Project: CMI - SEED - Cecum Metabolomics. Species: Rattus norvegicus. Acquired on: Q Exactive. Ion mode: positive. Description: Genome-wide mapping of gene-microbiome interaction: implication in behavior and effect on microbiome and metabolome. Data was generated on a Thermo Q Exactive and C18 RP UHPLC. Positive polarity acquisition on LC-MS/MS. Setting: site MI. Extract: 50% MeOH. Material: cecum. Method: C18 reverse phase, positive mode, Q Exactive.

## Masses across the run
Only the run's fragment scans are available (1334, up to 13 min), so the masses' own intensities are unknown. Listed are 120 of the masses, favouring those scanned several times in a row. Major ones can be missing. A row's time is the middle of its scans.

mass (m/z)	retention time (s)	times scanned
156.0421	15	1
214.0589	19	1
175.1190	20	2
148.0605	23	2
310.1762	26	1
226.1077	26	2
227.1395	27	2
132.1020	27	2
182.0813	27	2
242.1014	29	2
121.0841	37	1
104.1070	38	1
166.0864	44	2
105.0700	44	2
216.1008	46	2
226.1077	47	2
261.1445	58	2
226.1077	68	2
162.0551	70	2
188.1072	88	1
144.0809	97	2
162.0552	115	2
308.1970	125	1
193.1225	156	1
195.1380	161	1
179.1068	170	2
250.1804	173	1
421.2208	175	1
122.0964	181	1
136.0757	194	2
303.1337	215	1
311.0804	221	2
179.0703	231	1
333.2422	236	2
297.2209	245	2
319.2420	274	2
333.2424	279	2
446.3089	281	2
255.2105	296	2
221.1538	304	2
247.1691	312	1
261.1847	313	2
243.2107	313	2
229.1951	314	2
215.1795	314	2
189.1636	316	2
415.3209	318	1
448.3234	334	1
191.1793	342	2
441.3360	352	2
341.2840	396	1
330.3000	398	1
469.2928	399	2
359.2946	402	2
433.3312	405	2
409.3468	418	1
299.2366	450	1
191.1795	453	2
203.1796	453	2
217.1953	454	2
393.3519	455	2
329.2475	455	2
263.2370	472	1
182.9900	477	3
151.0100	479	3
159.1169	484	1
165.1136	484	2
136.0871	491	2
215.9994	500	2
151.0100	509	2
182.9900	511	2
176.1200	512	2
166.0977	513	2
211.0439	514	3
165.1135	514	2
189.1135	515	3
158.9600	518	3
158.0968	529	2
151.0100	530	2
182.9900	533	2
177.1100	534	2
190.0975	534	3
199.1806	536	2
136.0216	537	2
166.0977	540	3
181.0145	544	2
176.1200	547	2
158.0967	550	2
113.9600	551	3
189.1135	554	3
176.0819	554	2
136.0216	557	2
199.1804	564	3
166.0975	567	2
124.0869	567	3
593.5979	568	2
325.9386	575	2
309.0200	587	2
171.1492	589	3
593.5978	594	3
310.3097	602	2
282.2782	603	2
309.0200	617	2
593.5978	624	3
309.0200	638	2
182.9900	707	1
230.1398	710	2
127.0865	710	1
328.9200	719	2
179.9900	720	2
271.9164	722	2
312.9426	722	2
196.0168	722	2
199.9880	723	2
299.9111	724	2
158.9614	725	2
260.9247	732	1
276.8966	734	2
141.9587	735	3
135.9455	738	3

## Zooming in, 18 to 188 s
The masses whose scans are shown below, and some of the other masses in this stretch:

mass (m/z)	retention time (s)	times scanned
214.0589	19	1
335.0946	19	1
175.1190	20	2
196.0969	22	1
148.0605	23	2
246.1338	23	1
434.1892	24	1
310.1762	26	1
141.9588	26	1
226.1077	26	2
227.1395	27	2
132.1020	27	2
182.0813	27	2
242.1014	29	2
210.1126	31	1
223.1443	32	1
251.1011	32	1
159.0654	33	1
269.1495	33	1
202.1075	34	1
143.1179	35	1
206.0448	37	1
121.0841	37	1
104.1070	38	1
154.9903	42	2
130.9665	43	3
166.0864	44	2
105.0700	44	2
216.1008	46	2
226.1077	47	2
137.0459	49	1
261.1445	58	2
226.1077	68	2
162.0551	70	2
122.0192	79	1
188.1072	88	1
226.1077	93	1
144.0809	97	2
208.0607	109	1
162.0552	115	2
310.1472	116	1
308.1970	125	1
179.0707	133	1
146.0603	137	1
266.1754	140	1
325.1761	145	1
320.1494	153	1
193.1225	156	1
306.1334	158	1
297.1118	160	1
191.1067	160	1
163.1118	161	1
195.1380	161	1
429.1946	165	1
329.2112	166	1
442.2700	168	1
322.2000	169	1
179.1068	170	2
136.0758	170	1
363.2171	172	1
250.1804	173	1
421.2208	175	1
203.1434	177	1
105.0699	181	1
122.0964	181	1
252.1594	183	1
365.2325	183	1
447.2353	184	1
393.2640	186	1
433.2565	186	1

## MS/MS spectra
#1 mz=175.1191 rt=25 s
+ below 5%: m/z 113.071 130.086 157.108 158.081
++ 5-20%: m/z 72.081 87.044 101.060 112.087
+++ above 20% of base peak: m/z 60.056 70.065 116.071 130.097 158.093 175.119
[M+H]+, C6H14N4O2, N=C(N)NCCCC(N)C(=O)O, Arginine [level 2].
Assigned peaks:
  m/z 70.065 C4H8N+ (loss of C2H7N3O2)
  m/z 72.081 C4H10N+ (loss of C2H5N3O2)
  m/z 112.087 C5H10N3+ (loss of CH5NO2)
  m/z 113.071 C5H9N2O+ (loss of CH6N2O)
  m/z 116.071 C5H10NO2+ from *CCCC(N)C(=O)O
  m/z 130.097 C5H12N3O+ (loss of CH3NO)
  m/z 157.108 C6H13N4O+ (loss of H2O)
  m/z 158.093 C6H12N3O2+ (loss of NH3)
  m/z 175.119 precursor

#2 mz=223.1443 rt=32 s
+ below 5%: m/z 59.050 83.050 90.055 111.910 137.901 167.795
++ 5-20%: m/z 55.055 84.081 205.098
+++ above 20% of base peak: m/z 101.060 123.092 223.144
Ion formula probably C12H19N2O2+. Confidence 0.84.
Assigned peaks:
  m/z 55.055 C4H7+ (loss of C8H12N2O2)
  m/z 59.050 C3H7O+ (loss of C9H12N2O)
  m/z 83.050 C5H7O+ (loss of C7H12N2O)
  m/z 84.081 C5H10N+ (loss of C7H9NO2)
  m/z 90.055 C3H8NO2+ (loss of C9H11N)
  m/z 101.060 C5H9O2+ (loss of C7H10N2)
  m/z 123.092 C7H11N2+ (loss of C5H8O2)
  m/z 223.144 precursor

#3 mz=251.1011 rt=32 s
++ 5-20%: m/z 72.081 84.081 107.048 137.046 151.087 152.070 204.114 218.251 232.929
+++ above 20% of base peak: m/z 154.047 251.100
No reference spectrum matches. No formula scored well. By mass alone: 152.070 C8H10NO2+, 151.087 C8H11N2O+, 84.081 C5H10N+, 72.081 C4H10N+. Commonly read as 84.081 (lysine or pipecolate immonium), though other structures fit.

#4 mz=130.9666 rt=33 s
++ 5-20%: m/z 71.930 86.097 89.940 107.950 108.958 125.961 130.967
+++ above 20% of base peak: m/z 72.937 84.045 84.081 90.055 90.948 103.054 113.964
Probably not a sample metabolite as such: iron adduct ion, FeC2H5NO2+. Confidence 0.97.

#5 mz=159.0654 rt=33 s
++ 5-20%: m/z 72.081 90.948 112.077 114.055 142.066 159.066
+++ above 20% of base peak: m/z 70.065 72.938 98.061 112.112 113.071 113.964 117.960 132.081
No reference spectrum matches. No formula scored well. By mass alone: 114.055 C5H8NO2+, 113.071 C5H9N2O+, 98.061 C5H8NO+.

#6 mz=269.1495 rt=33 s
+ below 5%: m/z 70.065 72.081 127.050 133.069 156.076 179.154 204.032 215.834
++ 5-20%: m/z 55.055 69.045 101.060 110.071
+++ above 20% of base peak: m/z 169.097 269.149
Ion formula probably C13H21N2O4+. This ion alone may not settle the call. Confidence 0.88.
Assigned peaks:
  m/z 55.055 C4H7+
  m/z 69.045 C3H5N2+
  m/z 70.065 C4H8N+ (loss of C9H13NO4)
  m/z 72.081 C4H10N+ (loss of C9H11NO4)
  m/z 101.060 C5H9O2+ (loss of C8H12N2O2)
  m/z 127.050 C5H7N2O2+ (loss of C8H14O2)
  m/z 169.097 C8H13N2O2+ (loss of C5H8O2)
  m/z 179.154 C11H19N2+ (loss of C2H2O4)
  m/z 269.149 precursor

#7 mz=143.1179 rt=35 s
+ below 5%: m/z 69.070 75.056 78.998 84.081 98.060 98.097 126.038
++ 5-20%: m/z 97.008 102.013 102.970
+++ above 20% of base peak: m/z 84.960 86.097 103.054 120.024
Ion C7H15N2O+, likely [M+H]+ of C7H14N2O; structure open. Some main peaks are unassigned, so the spectrum may be mixed.

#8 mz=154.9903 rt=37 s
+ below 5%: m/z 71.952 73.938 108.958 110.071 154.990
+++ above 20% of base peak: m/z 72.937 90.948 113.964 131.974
Reads as inorganic or metal-containing ion. Confidence 0.80.

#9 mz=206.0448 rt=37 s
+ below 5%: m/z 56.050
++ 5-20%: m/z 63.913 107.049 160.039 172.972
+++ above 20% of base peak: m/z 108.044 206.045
Composition C10H8NO4+; not identified further. This scan alone may not settle the call. Confidence 0.97.
Assigned peaks:
  m/z 107.049 C7H7O+ (loss of C3HNO3)
  m/z 108.044 C6H6NO+ (loss of C4H2O3)
  m/z 160.039 C9H6NO2+ (loss of CH2O2)
  m/z 206.045 precursor

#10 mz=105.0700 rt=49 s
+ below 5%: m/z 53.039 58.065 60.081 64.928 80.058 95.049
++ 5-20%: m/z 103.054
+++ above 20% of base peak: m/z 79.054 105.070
Composition C8H9+; not identified further. Confidence 1.00.
Assigned peaks:
  m/z 53.039 C4H5+ (loss of C4H4)
  m/z 79.054 C6H7+ (loss of C2H2)
  m/z 105.070 precursor

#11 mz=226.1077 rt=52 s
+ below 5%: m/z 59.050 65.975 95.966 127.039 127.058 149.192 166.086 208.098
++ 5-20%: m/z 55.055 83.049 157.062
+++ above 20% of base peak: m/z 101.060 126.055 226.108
Ion formula probably C11H16NO4+. Confidence 0.63.
Chance of each structure for C11H15NO4 [M+H]+:
  5-(3-hydroxy-2-methyl-4-oxo-1-pyridinyl)pentanoic acid, Cc1c(O)c(=O)ccn1CCCCC(=O)O (35%)
  other (65%)
Assigned peaks:
  m/z 55.055 C4H7+ (loss of C7H9NO4)
  m/z 83.049 C5H7O+ (loss of C6H9NO3)
  m/z 101.060 C5H9O2+ (loss of C6H7NO2)
  m/z 126.055 C6H8NO2+ (loss of C5H8O2)
  m/z 226.108 precursor

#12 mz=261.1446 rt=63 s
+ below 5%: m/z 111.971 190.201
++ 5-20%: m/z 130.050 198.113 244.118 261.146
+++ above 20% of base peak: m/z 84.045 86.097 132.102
[M+H]+, C11H20N2O5, N(C(=O)CCC(N)C(=O)O)C(CC(C)C)C(=O)O, gamma-Glutamylleucine [level 2] Stereochemistry is not determined.
Assigned peaks:
  m/z 84.045 C4H6NO+ (loss of C7H15NO4)
  m/z 86.097 C5H12N+ (loss of C6H9NO5)
  m/z 130.050 C5H8NO3+ (loss of C6H13NO2)
  m/z 132.102 C6H14NO2+ (loss of C5H7NO3)
  m/z 198.113 C10H16NO3+ (loss of CH5NO2)
  m/z 244.118 C11H18NO5+ (loss of NH3)
  m/z 261.146 precursor

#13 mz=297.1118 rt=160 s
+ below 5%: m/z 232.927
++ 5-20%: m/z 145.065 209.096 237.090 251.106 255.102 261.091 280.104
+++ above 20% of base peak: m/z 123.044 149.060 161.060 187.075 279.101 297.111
Ion C18H17O4+, likely [M+H]+ of C18H16O4; structure open. Confidence 0.90.
Chance of each structure:
  Oc1cc(O)cc(C=CC=CC=Cc2cc(O)cc(O)c2)c1 as [M+H]+ (30%)
  4'-Hydroxyenterolactone, O=C1OCC(Cc2ccc(O)c(O)c2)C1Cc1cccc(O)c1 as [M+H-H2O]+ (4%)
  other (66%)
Assigned peaks:
  m/z 123.044 C7H7O2+ (loss of C11H10O2)
  m/z 145.065 C10H9O+ (loss of C8H8O3)
  m/z 149.060 C9H9O2+ (loss of C9H8O2)
  m/z 161.060 C10H9O2+ (loss of C8H8O2)
  m/z 187.075 C12H11O2+ (loss of C6H6O2)
  m/z 209.096 C15H13O+ (loss of C3H4O3)
  m/z 237.090 C16H13O2+ (loss of C2H4O2)
  m/z 251.106 C17H15O2+ (loss of CH2O2)
  m/z 255.102 C16H15O3+ (loss of C2H2O)
  m/z 261.091 C18H13O2+ (loss of 2 H2O)
  m/z 279.101 C18H15O3+ (loss of H2O)
  m/z 297.111 precursor

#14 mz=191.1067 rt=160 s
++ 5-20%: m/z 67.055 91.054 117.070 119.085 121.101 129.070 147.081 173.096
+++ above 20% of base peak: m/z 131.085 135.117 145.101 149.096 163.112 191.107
Composition C12H15O2+; not identified further. Confidence 1.00.
Assigned peaks:
  m/z 67.055 C5H7+ (loss of C7H8O2)
  m/z 91.054 C7H7+ (loss of C5H8O2)
  m/z 117.070 C9H9+ (loss of C3H6O2)
  m/z 119.085 C9H11+ (loss of C3H4O2)
  m/z 121.101 C9H13+ (loss of C3H2O2)
  m/z 129.070 C10H9+ (loss of C2H6O2)
  m/z 131.085 C10H11+ (loss of C2H4O2)
  m/z 135.117 C10H15+ (loss of C2O2)
  m/z 145.101 C11H13+ (loss of CH2O2)
  m/z 147.081 C10H11O+ (loss of C2H4O)
  m/z 149.096 C10H13O+ (loss of C2H2O)
  m/z 163.112 C11H15O+ (loss of CO)
  m/z 173.096 C12H13O+ (loss of H2O)
  m/z 191.107 precursor

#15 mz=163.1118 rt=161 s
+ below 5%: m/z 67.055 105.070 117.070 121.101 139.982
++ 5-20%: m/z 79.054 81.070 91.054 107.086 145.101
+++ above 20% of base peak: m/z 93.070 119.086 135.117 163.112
Composition C11H15O+; not identified further. Confidence 1.00.
Assigned peaks:
  m/z 67.055 C5H7+ (loss of C6H8O)
  m/z 79.054 C6H7+ (loss of C5H8O)
  m/z 81.070 C6H9+ (loss of C5H6O)
  m/z 91.054 C7H7+ (loss of C4H8O)
  m/z 93.070 C7H9+ (loss of C4H6O)
  m/z 105.070 C8H9+ (loss of C3H6O)
  m/z 107.086 C8H11+ (loss of C3H4O)
  m/z 117.070 C9H9+ (loss of C2H6O)
  m/z 119.086 C9H11+ (loss of C2H4O)
  m/z 121.101 C9H13+ (loss of C2H2O)
  m/z 135.117 C10H15+ (loss of CO)
  m/z 145.101 C11H13+ (loss of H2O)
  m/z 163.112 precursor

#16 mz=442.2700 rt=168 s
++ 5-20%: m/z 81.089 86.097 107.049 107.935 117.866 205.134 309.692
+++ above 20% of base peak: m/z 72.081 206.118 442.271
Ion C25H36N3O4+, likely [M+H]+ of C25H35N3O4; structure open. Confidence 0.93. Likely class: Phenols.
Chance of each structure for C25H35N3O4 [M+H]+:
  NCCCCN(CCCNC(=O)CCc1ccc(O)cc1)C(=O)CCc1ccc(O)cc1 (in silico) (17%)
  O=C(CCc1ccc(O)cc1)NCCCCNCCCNC(=O)CCc1ccc(O)cc1 (in silico) (3%)
  other (80%)
Assigned peaks:
  m/z 72.081 C4H10N+
  m/z 86.097 C5H12N+
  m/z 107.049 C7H7O+
  m/z 205.134 C12H17N2O+
  m/z 206.118 C12H16NO2+
  m/z 442.271 precursor

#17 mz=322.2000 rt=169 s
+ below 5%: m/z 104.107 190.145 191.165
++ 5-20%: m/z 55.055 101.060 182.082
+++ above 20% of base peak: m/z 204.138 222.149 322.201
Composition C18H28NO4+; not identified further. Confidence 1.00.
Assigned peaks:
  m/z 55.055 C4H7+
  m/z 101.060 C5H9O2+
  m/z 104.107 C5H14NO+
  m/z 182.082 C9H12NO3+ (loss of C9H16O)
  m/z 190.145 C9H20NO3+ (loss of C9H8O)
  m/z 204.138 C13H18NO+ (loss of C5H10O3)
  m/z 222.149 C13H20NO2+ (loss of C5H8O2)
  m/z 322.201 precursor

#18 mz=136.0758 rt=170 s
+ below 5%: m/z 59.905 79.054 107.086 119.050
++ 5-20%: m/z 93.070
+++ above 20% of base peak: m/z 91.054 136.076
Composition C8H10NO+; not identified further. Confidence 1.00.
Assigned peaks:
  m/z 79.054 C6H7+ (loss of C2H3NO)
  m/z 91.054 C7H7+ (loss of CH3NO)
  m/z 93.070 C7H9+ (loss of HNCO)
  m/z 119.050 C8H7O+ (loss of NH3)
  m/z 136.076 precursor

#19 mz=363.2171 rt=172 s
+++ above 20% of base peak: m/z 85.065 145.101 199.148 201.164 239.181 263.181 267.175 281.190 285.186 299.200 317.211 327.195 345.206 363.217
Ion C21H31O5+, likely [M+H]+ of C21H30O5; structure open. Confidence 0.91.
Chance of each structure for C21H30O5 [M+H]+:
  5beta-Dihydroaldosterone, CC12CCC(=O)CC1CCC1C2C(O)CC2(C=O)C(C(=O)CO)CCC12 (10%)
  CC(=O)C1CCC2C3CCC4CC(=O)CCC4(C)C3C(O)CC12C(=O)O (5%)
  other (85%)
Assigned peaks:
  m/z 85.065 C5H9O+
  m/z 145.101 C11H13+
  m/z 199.148 C15H19+ (loss of C6H12O5)
  m/z 201.164 C15H21+ (loss of C6H10O5)
  m/z 267.175 C19H23O+
  m/z 281.190 C20H25O+
  m/z 285.186 C19H25O2+ (loss of C2H6O3)
  m/z 299.200 C20H27O2+ (loss of CH2O2 + H2O)
  m/z 317.211 C20H29O3+ (loss of CH2O2)
  m/z 327.195 C21H27O3+ (loss of 2 H2O)
  m/z 345.206 C21H29O4+ (loss of H2O)
  m/z 363.217 precursor

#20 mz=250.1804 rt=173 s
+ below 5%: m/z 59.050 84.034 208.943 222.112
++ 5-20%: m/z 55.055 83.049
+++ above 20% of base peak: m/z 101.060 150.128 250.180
Composition C15H24NO2+; not identified further. Confidence 1.00.
Assigned peaks:
  m/z 55.055 C4H7+ (loss of C11H17NO2)
  m/z 83.049 C5H7O+ (loss of C10H17NO)
  m/z 101.060 C5H9O2+ (loss of C10H15N)
  m/z 150.128 C10H16N+ (loss of C5H8O2)
  m/z 250.180 precursor

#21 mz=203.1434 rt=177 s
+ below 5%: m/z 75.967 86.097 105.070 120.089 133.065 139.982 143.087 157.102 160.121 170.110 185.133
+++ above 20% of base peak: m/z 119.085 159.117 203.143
Composition C14H19O+; not identified further. Confidence 0.99.
Assigned peaks:
  m/z 119.085 C9H11+ (loss of C5H8O)
  m/z 159.117 C12H15+ (loss of C2H4O)
  m/z 185.133 C14H17+ (loss of H2O)
  m/z 203.143 precursor

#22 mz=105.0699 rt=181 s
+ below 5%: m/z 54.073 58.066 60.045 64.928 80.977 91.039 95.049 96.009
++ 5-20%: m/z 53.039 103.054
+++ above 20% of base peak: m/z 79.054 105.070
Composition C8H9+; not identified further. Confidence 1.00.
Assigned peaks:
  m/z 53.039 C4H5+ (loss of C4H4)
  m/z 79.054 C6H7+ (loss of C2H2)
  m/z 105.070 precursor

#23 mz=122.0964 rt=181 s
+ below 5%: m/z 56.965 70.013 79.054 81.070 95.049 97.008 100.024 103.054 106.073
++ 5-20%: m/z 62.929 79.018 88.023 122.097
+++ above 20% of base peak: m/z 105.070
Composition C8H12N+; not identified further. Confidence 1.00. Likely class: Benzene and substituted derivatives.
Assigned peaks:
  m/z 105.070 C8H9+ (loss of NH3)
  m/z 122.097 precursor

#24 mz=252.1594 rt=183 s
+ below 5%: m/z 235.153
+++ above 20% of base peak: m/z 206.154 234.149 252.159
Ion C14H22NO3+, likely [M+H]+ of C14H21NO3; structure open. Confidence 0.93.
Chance of each structure for C14H21NO3 [M+H]+:
  CC(C)CC(NCCc1ccc(O)cc1)C(=O)O (10%)
  8-(5-hydroxy-6-methyl-2-pyridinyl)octanoic acid, Cc1nc(CCCCCCCC(=O)O)ccc1O (6%)
  2-[(2-hydroxy-2-phenylethyl)amino]-4-methylpentanoic acid, CC(C)CC(NCC(O)c1ccccc1)C(=O)O (5%)
  other (79%)
Assigned peaks:
  m/z 206.154 C13H20NO+ (loss of CH2O2)
  m/z 234.149 C14H20NO2+ (loss of H2O)
  m/z 252.159 precursor

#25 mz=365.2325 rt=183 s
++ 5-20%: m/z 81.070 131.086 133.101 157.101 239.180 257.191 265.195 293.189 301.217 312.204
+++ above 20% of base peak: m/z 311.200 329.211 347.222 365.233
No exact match. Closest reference: a known compound, CC(CCC(=O)O)C1CCC2C3C(=O)C(O)C4CC(O)CCC4(C)C3CCC12C ([M+H]+ 407.2792), shifted by -42.0470 (-C3H6). Formula C21H32O5, [M+H]+. The link is tentative.
Assigned peaks:
  m/z 81.070 C6H9+
  m/z 131.086 C10H11+
  m/z 133.101 C10H13+
  m/z 157.101 C12H13+
  m/z 239.180 C18H23+
  m/z 265.195 C20H25+
  m/z 293.189 C21H25O+
  m/z 301.217 C20H29O2+ (loss of CH2O2 + H2O)
  m/z 311.200 C21H27O2+ (loss of 3 H2O)
  m/z 329.211 C21H29O3+ (loss of 2 H2O)
  m/z 347.222 C21H31O4+ (loss of H2O)
  m/z 365.233 precursor

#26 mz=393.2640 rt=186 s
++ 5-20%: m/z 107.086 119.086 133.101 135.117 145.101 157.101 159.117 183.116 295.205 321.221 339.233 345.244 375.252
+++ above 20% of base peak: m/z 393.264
Ion formula probably C23H37O5+. Confidence 0.67.
Assigned peaks:
  m/z 107.086 C8H11+
  m/z 119.086 C9H11+
  m/z 133.101 C10H13+
  m/z 135.117 C10H15+
  m/z 145.101 C11H13+
  m/z 157.101 C12H13+
  m/z 159.117 C12H15+
  m/z 183.116 C14H15+
  m/z 295.205 C21H27O+
  m/z 321.221 C23H29O+
  m/z 339.233 C23H31O2+ (loss of 3 H2O)
  m/z 375.252 C23H35O4+ (loss of H2O)
  m/z 393.264 precursor

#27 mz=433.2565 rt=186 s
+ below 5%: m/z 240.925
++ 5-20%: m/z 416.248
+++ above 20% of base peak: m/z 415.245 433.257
Composition C23H38NaO6+; not identified further. Confidence 0.94.
Assigned peaks:
  m/z 415.245 C23H36NaO5+ (loss of H2O)
  m/z 433.257 precursor

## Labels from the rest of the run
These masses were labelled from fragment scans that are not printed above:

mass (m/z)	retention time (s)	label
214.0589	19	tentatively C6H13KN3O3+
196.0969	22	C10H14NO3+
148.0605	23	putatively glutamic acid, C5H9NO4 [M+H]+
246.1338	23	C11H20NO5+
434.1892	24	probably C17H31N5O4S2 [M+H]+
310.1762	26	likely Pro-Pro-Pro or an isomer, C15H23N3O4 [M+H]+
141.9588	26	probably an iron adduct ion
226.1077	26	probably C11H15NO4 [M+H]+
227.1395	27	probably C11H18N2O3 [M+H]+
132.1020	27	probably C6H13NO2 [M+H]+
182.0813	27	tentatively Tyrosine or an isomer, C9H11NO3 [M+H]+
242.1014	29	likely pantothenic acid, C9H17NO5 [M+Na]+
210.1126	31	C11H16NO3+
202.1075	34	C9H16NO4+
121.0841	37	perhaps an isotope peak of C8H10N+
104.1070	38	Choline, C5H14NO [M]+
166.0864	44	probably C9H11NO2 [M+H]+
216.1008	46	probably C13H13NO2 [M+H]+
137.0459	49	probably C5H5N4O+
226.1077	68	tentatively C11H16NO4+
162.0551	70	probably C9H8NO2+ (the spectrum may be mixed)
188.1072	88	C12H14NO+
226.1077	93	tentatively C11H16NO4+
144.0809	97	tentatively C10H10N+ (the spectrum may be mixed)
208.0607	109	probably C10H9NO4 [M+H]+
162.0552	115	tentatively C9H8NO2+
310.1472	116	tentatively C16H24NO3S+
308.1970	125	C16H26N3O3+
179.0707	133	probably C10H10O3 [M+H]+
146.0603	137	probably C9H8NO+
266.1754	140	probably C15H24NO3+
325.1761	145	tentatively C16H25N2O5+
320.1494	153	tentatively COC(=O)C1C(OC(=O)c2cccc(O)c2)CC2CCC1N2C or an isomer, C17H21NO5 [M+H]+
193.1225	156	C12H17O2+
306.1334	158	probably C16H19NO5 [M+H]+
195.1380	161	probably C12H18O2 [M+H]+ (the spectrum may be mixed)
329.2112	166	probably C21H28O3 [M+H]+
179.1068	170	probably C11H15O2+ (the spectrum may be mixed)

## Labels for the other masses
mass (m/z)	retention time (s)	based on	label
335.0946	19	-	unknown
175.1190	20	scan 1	putatively Arginine, C6H14N4O2 [M+H]+
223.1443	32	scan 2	tentatively C12H19N2O2+
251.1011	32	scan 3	unknown
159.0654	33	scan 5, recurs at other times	unknown (perhaps background, or a peak's tail)
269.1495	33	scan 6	tentatively C13H21N2O4+
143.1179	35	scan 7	probably C7H14N2O [M+H]+ (the spectrum may be mixed)
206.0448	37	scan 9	probably C10H8NO4+
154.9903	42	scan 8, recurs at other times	probably an inorganic or metal-containing ion (perhaps background, or a peak's tail)
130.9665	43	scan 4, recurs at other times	probably an iron adduct ion (perhaps background, or a peak's tail)
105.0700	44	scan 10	C8H9+
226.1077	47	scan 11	tentatively C11H16NO4+
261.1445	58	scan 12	putatively gamma-Glutamylleucine or an isomer, C11H20N2O5 [M+H]+
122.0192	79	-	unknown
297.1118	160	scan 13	probably C18H16O4 [M+H]+
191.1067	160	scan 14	C12H15O2+
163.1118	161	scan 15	C11H15O+
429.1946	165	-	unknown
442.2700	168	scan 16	probably C25H35N3O4 [M+H]+
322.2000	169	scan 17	C18H28NO4+
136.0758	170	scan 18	C8H10NO+
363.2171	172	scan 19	probably C21H30O5 [M+H]+
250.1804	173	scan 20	C15H24NO2+
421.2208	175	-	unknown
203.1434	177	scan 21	C14H19O+
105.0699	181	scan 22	C8H9+
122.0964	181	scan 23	C8H12N+
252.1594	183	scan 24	probably C14H21NO3 [M+H]+
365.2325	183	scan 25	probably C21H32O5 [M+H]+
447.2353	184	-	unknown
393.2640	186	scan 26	tentatively C23H37O5+
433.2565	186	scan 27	C23H38NaO6+